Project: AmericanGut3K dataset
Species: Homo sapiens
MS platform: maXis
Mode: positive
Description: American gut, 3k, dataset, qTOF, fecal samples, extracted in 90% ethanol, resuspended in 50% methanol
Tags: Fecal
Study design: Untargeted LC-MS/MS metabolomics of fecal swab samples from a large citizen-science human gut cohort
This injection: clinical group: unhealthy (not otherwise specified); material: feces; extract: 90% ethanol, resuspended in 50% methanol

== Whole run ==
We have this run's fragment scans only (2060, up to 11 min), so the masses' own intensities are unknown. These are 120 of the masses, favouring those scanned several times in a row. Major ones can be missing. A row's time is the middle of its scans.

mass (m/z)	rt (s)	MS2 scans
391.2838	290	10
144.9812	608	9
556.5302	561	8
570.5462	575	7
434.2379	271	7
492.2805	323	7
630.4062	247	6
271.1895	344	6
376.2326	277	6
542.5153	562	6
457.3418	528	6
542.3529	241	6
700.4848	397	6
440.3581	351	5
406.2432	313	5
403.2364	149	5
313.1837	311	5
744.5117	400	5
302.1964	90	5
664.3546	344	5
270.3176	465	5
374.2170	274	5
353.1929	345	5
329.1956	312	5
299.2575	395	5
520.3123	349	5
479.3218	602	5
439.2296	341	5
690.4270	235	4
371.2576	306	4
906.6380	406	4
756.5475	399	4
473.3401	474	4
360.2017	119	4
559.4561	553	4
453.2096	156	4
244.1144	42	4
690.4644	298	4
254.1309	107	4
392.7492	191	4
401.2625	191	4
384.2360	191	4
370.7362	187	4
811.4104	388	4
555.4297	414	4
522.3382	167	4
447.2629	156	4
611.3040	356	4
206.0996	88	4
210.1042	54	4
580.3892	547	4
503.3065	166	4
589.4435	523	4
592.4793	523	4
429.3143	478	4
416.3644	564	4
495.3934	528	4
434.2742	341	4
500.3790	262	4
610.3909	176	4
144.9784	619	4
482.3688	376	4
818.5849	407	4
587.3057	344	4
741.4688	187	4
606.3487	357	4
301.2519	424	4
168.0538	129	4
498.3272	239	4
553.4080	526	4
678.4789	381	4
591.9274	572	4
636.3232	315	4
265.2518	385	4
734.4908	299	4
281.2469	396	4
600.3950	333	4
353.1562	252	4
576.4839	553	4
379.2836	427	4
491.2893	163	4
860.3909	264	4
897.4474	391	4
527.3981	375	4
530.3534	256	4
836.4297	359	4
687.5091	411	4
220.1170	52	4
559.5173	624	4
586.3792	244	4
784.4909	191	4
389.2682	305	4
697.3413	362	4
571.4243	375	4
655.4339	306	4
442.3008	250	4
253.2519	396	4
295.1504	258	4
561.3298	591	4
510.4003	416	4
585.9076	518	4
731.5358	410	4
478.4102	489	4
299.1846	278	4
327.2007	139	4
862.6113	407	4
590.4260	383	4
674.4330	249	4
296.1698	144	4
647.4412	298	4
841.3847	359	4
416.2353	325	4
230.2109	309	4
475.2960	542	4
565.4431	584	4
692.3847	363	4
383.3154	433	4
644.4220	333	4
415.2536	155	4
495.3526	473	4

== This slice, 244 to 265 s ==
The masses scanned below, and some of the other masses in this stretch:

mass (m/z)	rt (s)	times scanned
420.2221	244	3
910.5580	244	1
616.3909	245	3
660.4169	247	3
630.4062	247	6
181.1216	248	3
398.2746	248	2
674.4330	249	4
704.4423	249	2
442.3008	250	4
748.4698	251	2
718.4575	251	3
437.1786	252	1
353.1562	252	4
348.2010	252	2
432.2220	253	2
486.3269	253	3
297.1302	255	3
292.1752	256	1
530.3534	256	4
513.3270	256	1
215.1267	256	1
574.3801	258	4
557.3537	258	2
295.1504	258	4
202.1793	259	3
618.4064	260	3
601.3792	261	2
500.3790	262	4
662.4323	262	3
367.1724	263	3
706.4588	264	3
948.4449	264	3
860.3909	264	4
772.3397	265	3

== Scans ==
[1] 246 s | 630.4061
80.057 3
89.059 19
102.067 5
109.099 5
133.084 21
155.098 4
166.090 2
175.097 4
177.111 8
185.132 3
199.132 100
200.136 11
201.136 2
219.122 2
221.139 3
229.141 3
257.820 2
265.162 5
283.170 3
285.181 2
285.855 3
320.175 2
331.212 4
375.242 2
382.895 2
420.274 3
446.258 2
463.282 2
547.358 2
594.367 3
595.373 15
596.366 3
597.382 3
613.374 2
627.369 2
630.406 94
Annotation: C29H60NO13+; most likely C29H56O13 as [M+NH4]+. No structure assigned.
Peak formulas, by exact mass: 89.059 C4H9O2+ | 199.132 C11H19O3+ | 265.162 C12H25O6+ | 630.406 C29H60NO13+ precursor

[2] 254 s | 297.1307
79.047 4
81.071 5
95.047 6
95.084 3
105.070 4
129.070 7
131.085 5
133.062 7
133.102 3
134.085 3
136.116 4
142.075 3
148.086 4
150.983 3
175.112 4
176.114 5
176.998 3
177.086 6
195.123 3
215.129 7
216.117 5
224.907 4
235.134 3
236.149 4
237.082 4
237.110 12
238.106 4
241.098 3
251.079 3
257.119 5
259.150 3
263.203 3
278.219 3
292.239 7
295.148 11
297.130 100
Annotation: Ion formula probably C13H22NaO6+.

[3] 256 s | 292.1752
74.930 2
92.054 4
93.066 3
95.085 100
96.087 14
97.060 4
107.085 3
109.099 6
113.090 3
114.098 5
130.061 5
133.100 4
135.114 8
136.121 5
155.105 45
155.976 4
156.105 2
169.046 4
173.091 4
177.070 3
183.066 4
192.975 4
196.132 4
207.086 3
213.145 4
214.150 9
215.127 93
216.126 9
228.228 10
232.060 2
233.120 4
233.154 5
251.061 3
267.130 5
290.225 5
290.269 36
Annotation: C13H26NO6+; most likely C13H22O6 as [M+NH4]+. No structure assigned. Another ion of the same compound would help confirm this.
Peak formulas, by exact mass: 95.085 C7H11+ | 109.099 C8H13+ | 155.105 C9H15O2+ | 215.127 C11H19O4+ (C2H7NO2 lost)

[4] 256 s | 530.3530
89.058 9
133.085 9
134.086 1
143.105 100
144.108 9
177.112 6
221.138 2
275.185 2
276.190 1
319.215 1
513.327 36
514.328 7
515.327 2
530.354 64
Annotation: Likely CCCCCC(=O)OCCOCCOCCOCCOCCOCCOCCOCCOCCO (C24H48O11, [M+NH4]+). Likely class: Fatty Acyls.
Ranked candidates for C24H48O11 [M+NH4]+: CCCCCC(=O)OCCOCCOCCOCCOCCOCCOCCOCCOCCO (72%) | something else (28%)
Peak formulas, by exact mass: 143.105 C8H15O2+ (*CCOC(=O)CCCCC)

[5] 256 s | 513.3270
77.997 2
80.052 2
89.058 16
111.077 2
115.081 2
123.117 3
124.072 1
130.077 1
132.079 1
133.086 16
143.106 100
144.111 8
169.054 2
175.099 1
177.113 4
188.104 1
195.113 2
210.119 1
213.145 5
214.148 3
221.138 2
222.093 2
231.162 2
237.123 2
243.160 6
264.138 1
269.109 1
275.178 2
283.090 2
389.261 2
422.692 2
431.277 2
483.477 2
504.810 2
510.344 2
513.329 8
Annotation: Comes out with scan 4, and the two masses fit one molecule, C24H48O11, as [M+NH4]+ there and [M+H]+ here. That would make the ion C24H49O11+.
Peak formulas, by exact mass: 89.058 C4H9O2+ | 143.106 C8H15O2+ | 513.329 C24H49O11+ precursor

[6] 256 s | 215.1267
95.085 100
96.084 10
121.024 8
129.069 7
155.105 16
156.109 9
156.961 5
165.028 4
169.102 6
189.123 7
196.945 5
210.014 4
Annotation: C11H19O4+; most likely C11H18O4 as [M+H]+. No structure assigned. A better scan would help confirm this.
Ranked candidates for C11H18O4 [M+H]+: [2-(acetyloxymethyl)cyclopentyl]methyl acetate, CC(=O)OCC1CCCC1COC(C)=O (9%) | [1-(acetyloxymethyl)cyclopentyl]methyl acetate, CC(=O)OCC1(COC(C)=O)CCCC1 (5%) | [(1R,2R)-2-acetyloxycycloheptyl] acetate, CC(=O)OC1CCCCCC1OC(C)=O (3%) | something else (83%)
Peak formulas, by exact mass: 95.085 C7H11+ | 129.069 C10H9+ | 155.105 C9H15O2+ (C2H4O2 lost)

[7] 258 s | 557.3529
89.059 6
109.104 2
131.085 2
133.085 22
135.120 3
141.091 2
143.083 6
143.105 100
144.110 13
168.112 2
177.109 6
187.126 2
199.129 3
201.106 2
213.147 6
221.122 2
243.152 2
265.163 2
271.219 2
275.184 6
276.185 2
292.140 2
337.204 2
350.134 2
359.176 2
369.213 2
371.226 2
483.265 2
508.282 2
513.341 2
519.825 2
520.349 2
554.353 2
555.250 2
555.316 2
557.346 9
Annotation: Likely CCCCCC(=O)OCCOCCOCCOCCOCCOCCOCCOCCOCCOCCO (C26H52O12, [M+H]+). Likely class: Fatty Acyls.
Ranked candidates for C26H52O12 [M+H]+: CCCCCC(=O)OCCOCCOCCOCCOCCOCCOCCOCCOCCOCCO (72%) | something else (28%)
Peak formulas, by exact mass: 89.059 C4H9O2+ (*CCOCCO) | 143.105 C8H15O2+ (*CCOC(=O)CCCCC) | 213.147 C12H21O3+ | 275.184 C14H27O5+ (*CCOCCOCCOCCOC(=O)CCCCC) | 557.346 C26H53O12+ precursor

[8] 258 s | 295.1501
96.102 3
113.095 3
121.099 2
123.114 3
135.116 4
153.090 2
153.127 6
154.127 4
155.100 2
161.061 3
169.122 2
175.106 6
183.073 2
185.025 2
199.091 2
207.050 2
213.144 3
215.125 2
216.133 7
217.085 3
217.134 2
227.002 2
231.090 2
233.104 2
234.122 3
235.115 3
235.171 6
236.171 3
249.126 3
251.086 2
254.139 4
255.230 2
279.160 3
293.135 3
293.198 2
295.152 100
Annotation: By mass alone: 169.122 C10H17O2+, 153.127 C10H17O+, 135.116 C10H15+. No formula scored well. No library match.

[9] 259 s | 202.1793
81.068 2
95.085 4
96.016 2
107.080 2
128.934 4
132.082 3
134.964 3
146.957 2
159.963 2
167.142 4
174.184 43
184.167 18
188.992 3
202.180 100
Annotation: C11H24NO2+; most likely C11H23NO2 as [M+H]+. No structure assigned. A better scan would help confirm this.
Peak formulas, by exact mass: 95.085 C7H11+ | 167.142 C11H19O+ (H2O + NH3 lost) | 174.184 C10H24NO+ (CO lost) | 202.180 C11H24NO2+ precursor

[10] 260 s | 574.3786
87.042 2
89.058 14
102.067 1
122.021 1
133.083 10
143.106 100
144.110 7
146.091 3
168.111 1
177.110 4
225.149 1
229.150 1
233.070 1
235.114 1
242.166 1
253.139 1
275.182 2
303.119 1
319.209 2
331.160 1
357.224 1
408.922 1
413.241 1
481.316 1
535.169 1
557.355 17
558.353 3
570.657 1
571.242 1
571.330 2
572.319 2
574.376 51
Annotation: Comes out with scan 7, and the two masses fit one molecule, C26H52O12, as [M+H]+ there and [M+NH4]+ here. So this ion is probably C26H56NO12+.
Peak formulas, by exact mass: 143.106 C8H15O2+ | 574.376 C26H56NO12+ precursor

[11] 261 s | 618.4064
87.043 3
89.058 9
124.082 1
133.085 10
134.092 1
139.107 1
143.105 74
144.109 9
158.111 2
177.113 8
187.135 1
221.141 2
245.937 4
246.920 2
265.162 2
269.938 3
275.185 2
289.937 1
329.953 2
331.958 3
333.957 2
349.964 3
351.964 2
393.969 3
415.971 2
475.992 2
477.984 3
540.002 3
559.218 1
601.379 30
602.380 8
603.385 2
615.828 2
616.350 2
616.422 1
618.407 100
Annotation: Precursor loses NH3 to 601.379. By mass alone: 89.058 C4H9O2+. No formula scored well. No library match.

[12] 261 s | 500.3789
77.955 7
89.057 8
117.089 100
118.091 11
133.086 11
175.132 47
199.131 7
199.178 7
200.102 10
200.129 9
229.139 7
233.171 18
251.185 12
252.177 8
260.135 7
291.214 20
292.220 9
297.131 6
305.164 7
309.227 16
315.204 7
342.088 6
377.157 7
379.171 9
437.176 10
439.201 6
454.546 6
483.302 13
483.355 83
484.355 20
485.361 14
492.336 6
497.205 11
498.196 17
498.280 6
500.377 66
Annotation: Ion formula probably C24H54NO9+. A better scan would help confirm this.

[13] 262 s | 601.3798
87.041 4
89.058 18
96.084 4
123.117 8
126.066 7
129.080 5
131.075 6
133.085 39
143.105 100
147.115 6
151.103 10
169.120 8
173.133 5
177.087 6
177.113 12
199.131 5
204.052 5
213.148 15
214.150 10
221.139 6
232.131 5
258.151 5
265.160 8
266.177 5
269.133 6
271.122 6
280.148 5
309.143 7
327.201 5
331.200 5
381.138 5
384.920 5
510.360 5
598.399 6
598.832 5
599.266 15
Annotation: Ion formula probably C28H57O13+. A better scan would help confirm this. Some main peaks are unassigned, so the spectrum may be mixed.

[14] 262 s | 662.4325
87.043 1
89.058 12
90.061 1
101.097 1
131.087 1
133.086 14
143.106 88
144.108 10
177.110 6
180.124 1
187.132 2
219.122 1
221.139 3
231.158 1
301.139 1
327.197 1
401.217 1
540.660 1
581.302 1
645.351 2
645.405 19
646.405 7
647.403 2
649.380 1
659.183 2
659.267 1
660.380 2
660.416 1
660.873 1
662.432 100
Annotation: Likely CCCCCC(=O)OCCOCCOCCOCCOCCOCCOCCOCCOCCOCCOCCOCCO (C30H60O14, [M+NH4]+). Likely class: Fatty Acyls.
Ranked candidates for C30H60O14 [M+NH4]+: CCCCCC(=O)OCCOCCOCCOCCOCCOCCOCCOCCOCCOCCOCCOCCO (70%) | something else (30%)
Peak formulas, by exact mass: 143.106 C8H15O2+ (*CCOC(=O)CCCCC) | 645.405 C30H61O14+ (NH3 lost) | 662.432 C30H64NO14+ precursor

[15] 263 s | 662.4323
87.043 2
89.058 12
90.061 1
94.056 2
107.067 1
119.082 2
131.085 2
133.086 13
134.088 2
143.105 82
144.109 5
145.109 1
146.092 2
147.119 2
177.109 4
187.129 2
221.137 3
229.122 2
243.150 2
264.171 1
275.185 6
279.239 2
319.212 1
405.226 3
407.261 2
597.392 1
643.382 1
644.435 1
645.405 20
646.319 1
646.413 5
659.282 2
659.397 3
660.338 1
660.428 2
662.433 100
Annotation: [M+NH4]+ of C30H60O14; best candidate, uncertain: CCCCCC(=O)OCCOCCOCCOCCOCCOCCOCCOCCOCCOCCOCCOCCO. Likely class: Fatty Acyls.
Ranked candidates for C30H60O14 [M+NH4]+: CCCCCC(=O)OCCOCCOCCOCCOCCOCCOCCOCCOCCOCCOCCOCCO (68%) | something else (32%)
Peak formulas, by exact mass: 143.105 C8H15O2+ | 221.137 C10H21O5+ | 275.185 C14H27O5+ | 645.405 C30H61O14+ (NH3 lost) | 662.433 C30H64NO14+ precursor

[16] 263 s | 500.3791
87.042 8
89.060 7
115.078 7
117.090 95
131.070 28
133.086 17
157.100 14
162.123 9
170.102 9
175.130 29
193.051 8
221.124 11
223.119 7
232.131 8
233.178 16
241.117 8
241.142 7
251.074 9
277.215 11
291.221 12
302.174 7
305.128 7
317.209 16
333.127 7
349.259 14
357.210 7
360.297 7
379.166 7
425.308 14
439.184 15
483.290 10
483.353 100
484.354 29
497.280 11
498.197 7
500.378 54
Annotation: Tentatively PPG (8), CC(O)COC(C)COC(C)COC(C)COC(C)COC(C)COC(C)COC(C)CO or a related isomer (C24H50O9, [M+NH4]+). Likely class: Organooxygen compounds.
Ranked candidates for C24H50O9 [M+NH4]+: PPG (8), CC(O)COC(C)COC(C)COC(C)COC(C)COC(C)COC(C)COC(C)CO (43%) | something else (57%)
Peak formulas, by exact mass: 89.060 C4H9O2+ | 117.090 C6H13O2+ | 131.070 C6H11O3+ | 157.100 C12H13+ | 232.131 C14H18NO2+ | 241.142 C13H21O4+ | 357.210 C15H33O9+ | 425.308 C21H45O8+ (C3H9NO lost) | 483.353 C24H51O9+ (NH3 lost) | 500.378 C24H54NO9+ precursor

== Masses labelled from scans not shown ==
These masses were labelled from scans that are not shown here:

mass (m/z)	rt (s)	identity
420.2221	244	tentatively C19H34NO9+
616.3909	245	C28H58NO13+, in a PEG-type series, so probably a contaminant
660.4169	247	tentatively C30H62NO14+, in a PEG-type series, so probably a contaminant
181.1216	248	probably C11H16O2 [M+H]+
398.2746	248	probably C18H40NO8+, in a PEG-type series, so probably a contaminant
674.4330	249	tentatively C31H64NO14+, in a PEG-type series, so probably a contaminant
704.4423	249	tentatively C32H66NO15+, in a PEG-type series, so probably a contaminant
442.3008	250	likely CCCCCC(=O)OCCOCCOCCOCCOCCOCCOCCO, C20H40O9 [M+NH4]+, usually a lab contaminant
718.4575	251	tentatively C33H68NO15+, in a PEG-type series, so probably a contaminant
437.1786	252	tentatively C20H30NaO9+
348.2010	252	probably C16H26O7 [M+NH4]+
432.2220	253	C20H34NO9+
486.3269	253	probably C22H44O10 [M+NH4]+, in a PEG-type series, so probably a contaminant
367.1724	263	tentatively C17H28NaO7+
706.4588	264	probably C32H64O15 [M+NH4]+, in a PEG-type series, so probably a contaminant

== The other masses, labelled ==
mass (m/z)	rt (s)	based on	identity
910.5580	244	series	likely an ethoxylated polymer, in a series with steps of C2H4O
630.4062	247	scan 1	probably C29H56O13 [M+NH4]+, in a PEG-type series, so probably a contaminant
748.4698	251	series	likely an ethoxylated polymer, in a series with steps of C2H4O
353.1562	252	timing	probably [M+Na]+ of the molecule that gives 348.2010 (C16H26O7)
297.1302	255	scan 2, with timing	probably [M+Na]+ of the molecule that gives 292.1752 (C13H22O6)
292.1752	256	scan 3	probably C13H22O6 [M+NH4]+
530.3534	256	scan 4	likely CCCCCC(=O)OCCOCCOCCOCCOCCOCCOCCOCCOCCO, C24H48O11 [M+NH4]+, usually a lab contaminant
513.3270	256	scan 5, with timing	probably [M+H]+ of the molecule that gives 530.3534 (likely CCCCCC(=O)OCCOCCOCCOCCOCCOCCOCCOCCOCCO), usually a lab contaminant
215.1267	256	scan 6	probably C11H18O4 [M+H]+
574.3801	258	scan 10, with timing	probably [M+NH4]+ of the molecule that gives 557.3537 (likely CCCCCC(=O)OCCOCCOCCOCCOCCOCCOCCOCCOCCOCCO), usually a lab contaminant
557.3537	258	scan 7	likely CCCCCC(=O)OCCOCCOCCOCCOCCOCCOCCOCCOCCOCCO, C26H52O12 [M+H]+, usually a lab contaminant
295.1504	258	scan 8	not assigned
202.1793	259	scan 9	probably C11H23NO2 [M+H]+
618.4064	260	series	likely an ethoxylated polymer, in a series with steps of C2H4O
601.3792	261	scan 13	tentatively C28H57O13+ (the spectrum may be mixed), in a PEG-type series, so probably a contaminant
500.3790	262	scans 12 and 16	tentatively PPG (8) or an isomer, C24H50O9 [M+NH4]+, usually a lab contaminant
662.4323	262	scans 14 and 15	likely CCCCCC(=O)OCCOCCOCCOCCOCCOCCOCCOCCOCCOCCOCCOCCO, C30H60O14 [M+NH4]+, usually a lab contaminant
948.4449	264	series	likely an ethoxylated polymer, in a series with steps of C2H4O
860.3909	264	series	likely an ethoxylated polymer, in a series with steps of C2H4O
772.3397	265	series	likely an ethoxylated polymer, in a series with steps of C2H4O

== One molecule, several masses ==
- At 252 s, 2 masses probably come from one molecule, C16H26O7: 348.2010 [M+NH4]+ and 353.1562 [M+Na]+.
- At 256 s, 2 masses probably come from one molecule, C13H22O6: 292.1752 [M+NH4]+ and 297.1302 [M+Na]+.
- At 256 s, 2 masses probably come from one molecule, likely CCCCCC(=O)OCCOCCOCCOCCOCCOCCOCCOCCOCCO (C24H48O11), usually a lab contaminant: 530.3534 [M+NH4]+ and 513.3270 [M+H]+.
- At 258 s, 2 masses probably come from one molecule, likely CCCCCC(=O)OCCOCCOCCOCCOCCOCCOCCOCCOCCOCCO (C26H52O12), usually a lab contaminant: 557.3537 [M+H]+ and 574.3801 [M+NH4]+.